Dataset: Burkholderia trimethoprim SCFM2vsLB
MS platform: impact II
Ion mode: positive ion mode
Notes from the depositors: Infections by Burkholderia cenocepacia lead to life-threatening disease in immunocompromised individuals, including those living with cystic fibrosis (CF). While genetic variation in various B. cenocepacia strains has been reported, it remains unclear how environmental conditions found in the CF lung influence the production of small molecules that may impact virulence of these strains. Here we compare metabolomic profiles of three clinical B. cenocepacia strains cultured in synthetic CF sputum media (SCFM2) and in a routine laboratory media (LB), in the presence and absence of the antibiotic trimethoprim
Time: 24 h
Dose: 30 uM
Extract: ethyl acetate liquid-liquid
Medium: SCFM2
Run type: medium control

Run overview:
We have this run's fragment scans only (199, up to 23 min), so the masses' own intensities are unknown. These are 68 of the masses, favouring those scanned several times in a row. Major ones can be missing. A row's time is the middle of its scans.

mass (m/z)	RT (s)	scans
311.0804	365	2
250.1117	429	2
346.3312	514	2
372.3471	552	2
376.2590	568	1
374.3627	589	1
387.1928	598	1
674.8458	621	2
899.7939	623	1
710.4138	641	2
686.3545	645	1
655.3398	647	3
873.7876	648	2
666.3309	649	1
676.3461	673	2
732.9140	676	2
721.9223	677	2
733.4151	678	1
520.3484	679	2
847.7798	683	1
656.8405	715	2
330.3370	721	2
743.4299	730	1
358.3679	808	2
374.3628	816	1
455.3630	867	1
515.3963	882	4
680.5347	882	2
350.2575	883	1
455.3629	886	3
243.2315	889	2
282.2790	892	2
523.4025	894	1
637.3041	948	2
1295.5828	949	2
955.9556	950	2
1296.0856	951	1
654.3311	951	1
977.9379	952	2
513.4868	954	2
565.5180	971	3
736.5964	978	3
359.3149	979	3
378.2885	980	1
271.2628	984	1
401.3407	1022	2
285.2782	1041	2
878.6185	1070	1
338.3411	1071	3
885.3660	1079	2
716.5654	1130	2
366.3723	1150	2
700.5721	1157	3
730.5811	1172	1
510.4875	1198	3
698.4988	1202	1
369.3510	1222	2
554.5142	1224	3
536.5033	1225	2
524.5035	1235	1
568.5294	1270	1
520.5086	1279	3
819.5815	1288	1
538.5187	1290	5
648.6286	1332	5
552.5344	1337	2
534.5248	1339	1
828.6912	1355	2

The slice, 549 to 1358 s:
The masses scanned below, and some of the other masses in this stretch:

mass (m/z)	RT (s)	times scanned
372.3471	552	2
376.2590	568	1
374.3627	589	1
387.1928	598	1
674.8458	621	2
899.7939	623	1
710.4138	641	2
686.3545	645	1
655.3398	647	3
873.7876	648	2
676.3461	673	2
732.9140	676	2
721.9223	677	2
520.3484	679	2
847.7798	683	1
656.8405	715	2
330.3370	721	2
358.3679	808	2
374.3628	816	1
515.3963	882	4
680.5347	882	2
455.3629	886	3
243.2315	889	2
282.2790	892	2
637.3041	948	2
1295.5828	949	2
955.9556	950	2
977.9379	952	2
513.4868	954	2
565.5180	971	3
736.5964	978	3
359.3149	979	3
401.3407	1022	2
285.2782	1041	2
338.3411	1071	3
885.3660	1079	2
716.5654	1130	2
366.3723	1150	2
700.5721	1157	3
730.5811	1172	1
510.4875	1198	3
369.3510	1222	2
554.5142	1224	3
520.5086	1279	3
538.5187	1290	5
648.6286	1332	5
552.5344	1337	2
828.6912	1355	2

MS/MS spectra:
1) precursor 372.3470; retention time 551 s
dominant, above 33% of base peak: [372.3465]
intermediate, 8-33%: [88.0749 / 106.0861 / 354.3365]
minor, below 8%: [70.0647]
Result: Likely formula C22H45NO3 ([M+H]+, ion C22H46NO3+).
Annotated peaks: 70.0647 C4H8N+; 88.0749 C4H10NO+; 106.0861 C4H12NO2+; 354.3365 C22H44NO2+ (H2O lost); 372.3465 C22H46NO3+ precursor

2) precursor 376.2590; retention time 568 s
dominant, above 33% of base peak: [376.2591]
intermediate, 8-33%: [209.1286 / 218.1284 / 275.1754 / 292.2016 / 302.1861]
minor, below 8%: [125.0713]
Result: [M+H]+ of C21H33N3O3; best candidate, uncertain: CC(C)(C)C(=O)Nc1cc(NC(=O)C(C)(C)C)cc(NC(=O)C(C)(C)C)c1. Class: Benzene and substituted derivatives.
Possible structures for C21H33N3O3 [M+H]+ (probability): CC(C)(C)C(=O)Nc1cc(NC(=O)C(C)(C)C)cc(NC(=O)C(C)(C)C)c1 (0.68); something else (0.32)
Annotated peaks: 125.0713 C6H9N2O+; 209.1286 C11H17N2O2+ (C10H17NO lost); 218.1284 C12H16N3O+ (C9H18O2 lost); 275.1754 C16H23N2O2+ (C5H11NO lost); 292.2016 C16H26N3O2+ (C5H8O lost); 302.1861 C17H24N3O2+ (C4H10O lost); 376.2591 C21H34N3O3+ precursor

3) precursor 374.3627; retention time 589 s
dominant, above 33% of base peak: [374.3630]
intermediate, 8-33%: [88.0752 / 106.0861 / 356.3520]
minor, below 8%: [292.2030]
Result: Ion formula C22H48NO3+; adduct and structure open.
Possible structures for C22H47NO3 [M+H]+ (probability): 1-[bis(2-hydroxyethyl)amino]octadecan-1-ol, CCCCCCCCCCCCCCCCCC(O)N(CCO)CCO (0.13); 18-[bis(2-hydroxyethyl)amino]octadecan-1-ol, OCCCCCCCCCCCCCCCCCCN(CCO)CCO (0.06); 1-[bis(2-hydroxyethyl)amino]octadecan-2-ol, CCCCCCCCCCCCCCCCC(O)CN(CCO)CCO (0.05); 10-[bis(2-hydroxyethyl)amino]octadecan-1-ol, CCCCCCCCC(CCCCCCCCCO)N(CCO)CCO (0.03); something else (0.73)
Annotated peaks: 88.0752 C4H10NO+; 106.0861 C4H12NO2+; 356.3520 C22H46NO2+ (H2O lost); 374.3630 C22H48NO3+ precursor

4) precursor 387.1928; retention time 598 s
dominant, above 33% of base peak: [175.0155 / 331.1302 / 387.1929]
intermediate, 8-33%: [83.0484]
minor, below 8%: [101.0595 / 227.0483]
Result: Best ion formula, uncertain: C21H27N2O5+. This scan alone may not settle the call.
Annotated peaks: 83.0484 C5H7O+; 331.1302 C17H19N2O5+ (C4H8 lost); 387.1929 C21H27N2O5+ precursor

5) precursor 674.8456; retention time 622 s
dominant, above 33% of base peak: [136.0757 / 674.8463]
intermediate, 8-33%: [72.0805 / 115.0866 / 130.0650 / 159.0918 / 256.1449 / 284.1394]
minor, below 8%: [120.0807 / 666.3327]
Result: Fragments with one fitting formula: 115.0866 C5H11N2O+, 72.0805 C4H10N+. No confident formula. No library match.

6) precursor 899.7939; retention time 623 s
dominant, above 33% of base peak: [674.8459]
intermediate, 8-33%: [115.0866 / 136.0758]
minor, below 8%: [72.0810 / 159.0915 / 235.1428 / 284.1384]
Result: Fragments with one fitting formula: 115.0866 C5H11N2O+, 72.0810 C4H10N+. No confident formula. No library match.

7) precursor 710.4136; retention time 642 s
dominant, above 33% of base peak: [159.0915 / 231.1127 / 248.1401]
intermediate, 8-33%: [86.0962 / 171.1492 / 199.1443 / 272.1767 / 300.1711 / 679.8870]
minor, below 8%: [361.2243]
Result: Fragments with one fitting formula: 86.0962 C5H12N+. No confident formula. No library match.

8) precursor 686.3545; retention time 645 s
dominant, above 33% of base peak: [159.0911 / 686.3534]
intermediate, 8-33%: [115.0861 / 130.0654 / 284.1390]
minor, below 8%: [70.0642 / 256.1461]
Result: Fragments with one fitting formula: 130.0654 C9H8N+, 115.0861 C5H11N2O+, 70.0642 C4H8N+. No confident formula. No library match.

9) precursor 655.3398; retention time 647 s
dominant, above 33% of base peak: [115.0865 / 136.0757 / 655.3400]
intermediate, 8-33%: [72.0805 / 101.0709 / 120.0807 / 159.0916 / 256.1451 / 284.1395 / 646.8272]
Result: Fragments with one fitting formula: 115.0865 C5H11N2O+, 101.0709 C4H9N2O+, 72.0805 C4H10N+. No confident formula. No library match.

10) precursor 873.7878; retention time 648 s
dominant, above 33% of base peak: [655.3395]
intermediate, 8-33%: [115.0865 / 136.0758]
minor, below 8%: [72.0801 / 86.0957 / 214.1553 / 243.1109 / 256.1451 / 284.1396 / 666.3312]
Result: Fragments with one fitting formula: 115.0865 C5H11N2O+, 72.0801 C4H10N+. No confident formula. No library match.

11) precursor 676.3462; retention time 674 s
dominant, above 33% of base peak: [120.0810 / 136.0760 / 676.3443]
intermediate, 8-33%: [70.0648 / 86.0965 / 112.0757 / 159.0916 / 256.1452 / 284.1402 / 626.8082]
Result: Fragments with one fitting formula: 86.0965 C5H12N+, 70.0648 C4H8N+. No confident formula. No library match.

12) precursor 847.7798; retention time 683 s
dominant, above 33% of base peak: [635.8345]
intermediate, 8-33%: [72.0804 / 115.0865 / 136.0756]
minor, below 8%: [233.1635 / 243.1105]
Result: Fragments with one fitting formula: 115.0865 C5H11N2O+, 72.0804 C4H10N+. No confident formula. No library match.

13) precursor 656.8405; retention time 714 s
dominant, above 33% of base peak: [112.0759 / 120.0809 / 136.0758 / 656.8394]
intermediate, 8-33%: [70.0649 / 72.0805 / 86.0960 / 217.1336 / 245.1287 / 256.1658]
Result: Fragments with one fitting formula: 86.0960 C5H12N+, 72.0805 C4H10N+, 70.0649 C4H8N+. No confident formula. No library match.

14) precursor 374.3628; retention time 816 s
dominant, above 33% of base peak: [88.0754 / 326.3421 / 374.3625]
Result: Tentatively N,N-bis(2-hydroxyethyl)octadecan-1-amine oxide, CCCCCCCCCCCCCCCCCC[N+]([O-])(CCO)CCO or a related isomer (C22H47NO3, [M+H]+). This scan alone may not settle the call.
Annotated peaks: 88.0754 C4H10NO+; 326.3421 C21H44NO+ (CH4O2 lost); 374.3625 C22H48NO3+ precursor

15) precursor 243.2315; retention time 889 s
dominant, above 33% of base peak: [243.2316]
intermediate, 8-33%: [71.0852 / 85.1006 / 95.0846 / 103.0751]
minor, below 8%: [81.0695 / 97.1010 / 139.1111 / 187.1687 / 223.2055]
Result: Likely formula C15H30O2 ([M+H]+, ion C15H31O2+). Class: Fatty Acyls.
Possible structures for C15H30O2 [M+H]+ (probability): Pentadecanoic acid, CCCCCCCCCCCCCCC(=O)O (0.24); Methyl tetradecanoate, CCCCCCCCCCCCCC(=O)OC (0.06); something else (0.70)
Annotated peaks: 71.0852 C5H11+ (C10H20O2 lost); 81.0695 C6H9+; 85.1006 C6H13+ (C9H18O2 lost); 95.0846 C7H11+; 97.1010 C7H13+ (C8H18O2 lost); 103.0751 C5H11O2+ (C10H20 lost); 187.1687 C11H23O2+ (C4H8 lost); 243.2316 C15H31O2+ precursor

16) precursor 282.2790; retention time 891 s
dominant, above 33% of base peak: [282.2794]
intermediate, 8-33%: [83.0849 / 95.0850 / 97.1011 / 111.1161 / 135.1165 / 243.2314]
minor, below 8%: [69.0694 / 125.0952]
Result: Ion formula C18H36NO+; adduct and structure open.
Annotated peaks: 69.0694 C5H9+; 83.0849 C6H11+ (C12H25NO lost); 95.0850 C7H11+ (C11H25NO lost); 97.1011 C7H13+ (C11H23NO lost); 111.1161 C8H15+ (C10H21NO lost); 125.0952 C8H13O+ (C10H23N lost); 135.1165 C10H15+; 282.2794 C18H36NO+ precursor

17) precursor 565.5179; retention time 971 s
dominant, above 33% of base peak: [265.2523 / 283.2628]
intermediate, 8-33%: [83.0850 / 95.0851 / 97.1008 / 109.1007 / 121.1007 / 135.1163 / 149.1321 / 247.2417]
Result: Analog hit: DG 36:2 | [M+H]+ | delta -56.0262 | -C3H4O. Formula C36H68O4, [M+H]+. The formula is firmer than the structure.
Annotated peaks: 83.0850 C6H11+; 95.0851 C7H11+; 97.1008 C7H13+; 109.1007 C8H13+; 121.1007 C9H13+; 135.1163 C10H15+; 149.1321 C11H17+; 247.2417 C18H31+; 265.2523 C18H33O+; 283.2628 C18H35O2+

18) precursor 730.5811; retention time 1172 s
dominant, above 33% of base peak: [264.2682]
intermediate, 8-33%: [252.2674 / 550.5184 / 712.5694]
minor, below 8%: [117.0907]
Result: [M+H]+ of HexCer 35:1;O3, C41H79NO9.
Annotated peaks: 252.2674 C17H34N+; 264.2682 C18H34N+; 550.5184 C35H68NO3+ (C6H12O6 lost); 712.5694 C41H78NO8+ (H2O lost)

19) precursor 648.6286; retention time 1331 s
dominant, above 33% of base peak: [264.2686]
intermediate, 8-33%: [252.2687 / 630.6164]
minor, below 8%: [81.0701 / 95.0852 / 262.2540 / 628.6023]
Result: Likely formula C42H81NO3 ([M+H]+, ion C42H82NO3+). Class: Sphingolipids.
Annotated peaks: 252.2687 C17H34N+; 262.2540 C18H32N+; 264.2686 C18H34N+; 630.6164 C42H80NO2+ (H2O lost)

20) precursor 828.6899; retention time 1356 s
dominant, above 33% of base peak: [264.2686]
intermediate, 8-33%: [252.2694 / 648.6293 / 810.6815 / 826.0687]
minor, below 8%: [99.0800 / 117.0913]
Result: Likely formula C48H93NO9 ([M+H]+, ion C48H94NO9+). Class: Sphingolipids.
Possible structures for C48H93NO9 [M+H]+ (probability): CCCCCCCCCCCCCC=CC(O)C(COC1OC(CO)C(O)C(O)C1O)NC(=O)OCCCCCCCCCCCCCCCCCCCCCCC (0.21); something else (0.79)
Annotated peaks: 99.0800 C6H11O+; 117.0913 C6H13O2+; 252.2694 C17H34N+; 264.2686 C18H34N+; 648.6293 C42H82NO3+ (C6H12O6 lost); 810.6815 C48H92NO8+ (H2O lost)

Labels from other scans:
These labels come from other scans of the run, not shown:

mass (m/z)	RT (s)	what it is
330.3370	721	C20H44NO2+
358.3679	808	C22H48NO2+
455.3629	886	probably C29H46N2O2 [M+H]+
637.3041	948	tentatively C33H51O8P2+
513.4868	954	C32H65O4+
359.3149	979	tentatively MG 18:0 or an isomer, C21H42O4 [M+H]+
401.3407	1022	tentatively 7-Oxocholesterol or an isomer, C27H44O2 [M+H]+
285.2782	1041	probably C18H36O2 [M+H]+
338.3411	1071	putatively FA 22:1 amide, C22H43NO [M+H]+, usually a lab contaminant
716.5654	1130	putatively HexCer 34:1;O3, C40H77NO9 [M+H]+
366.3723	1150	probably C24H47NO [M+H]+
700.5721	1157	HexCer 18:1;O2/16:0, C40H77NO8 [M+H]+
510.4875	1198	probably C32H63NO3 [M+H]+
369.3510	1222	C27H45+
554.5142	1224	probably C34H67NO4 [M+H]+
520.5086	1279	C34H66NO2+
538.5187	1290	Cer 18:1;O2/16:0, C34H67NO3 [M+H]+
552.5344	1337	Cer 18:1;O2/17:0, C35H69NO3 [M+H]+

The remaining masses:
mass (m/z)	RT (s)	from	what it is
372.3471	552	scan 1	probably C22H45NO3 [M+H]+
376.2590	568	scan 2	tentatively CC(C)(C)C(=O)Nc1cc(NC(=O)C(C)(C)C)cc(NC(=O)C(C)(C)C)c1, C21H33N3O3 [M+H]+, usually a lab contaminant
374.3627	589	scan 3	C22H48NO3+
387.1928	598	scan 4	tentatively C21H27N2O5+
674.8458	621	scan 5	unlabelled
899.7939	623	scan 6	unlabelled
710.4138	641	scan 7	unlabelled
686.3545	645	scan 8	unlabelled
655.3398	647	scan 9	unlabelled
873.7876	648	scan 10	unlabelled
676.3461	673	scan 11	unlabelled
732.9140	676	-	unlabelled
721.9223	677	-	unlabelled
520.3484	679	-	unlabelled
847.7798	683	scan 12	unlabelled
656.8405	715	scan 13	unlabelled
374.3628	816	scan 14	tentatively N,N-bis(2-hydroxyethyl)octadecan-1-amine oxide or an isomer, C22H47NO3 [M+H]+, usually a lab contaminant
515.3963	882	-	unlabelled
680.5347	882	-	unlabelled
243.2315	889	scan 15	probably C15H30O2 [M+H]+
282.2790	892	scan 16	C18H36NO+
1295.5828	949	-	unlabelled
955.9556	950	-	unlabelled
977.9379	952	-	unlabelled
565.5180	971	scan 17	probably C36H68O4 [M+H]+
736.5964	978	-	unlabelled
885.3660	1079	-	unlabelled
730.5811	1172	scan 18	HexCer 35:1;O3, C41H79NO9 [M+H]+
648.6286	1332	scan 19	probably C42H81NO3 [M+H]+
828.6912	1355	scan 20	probably C48H93NO9 [M+H]+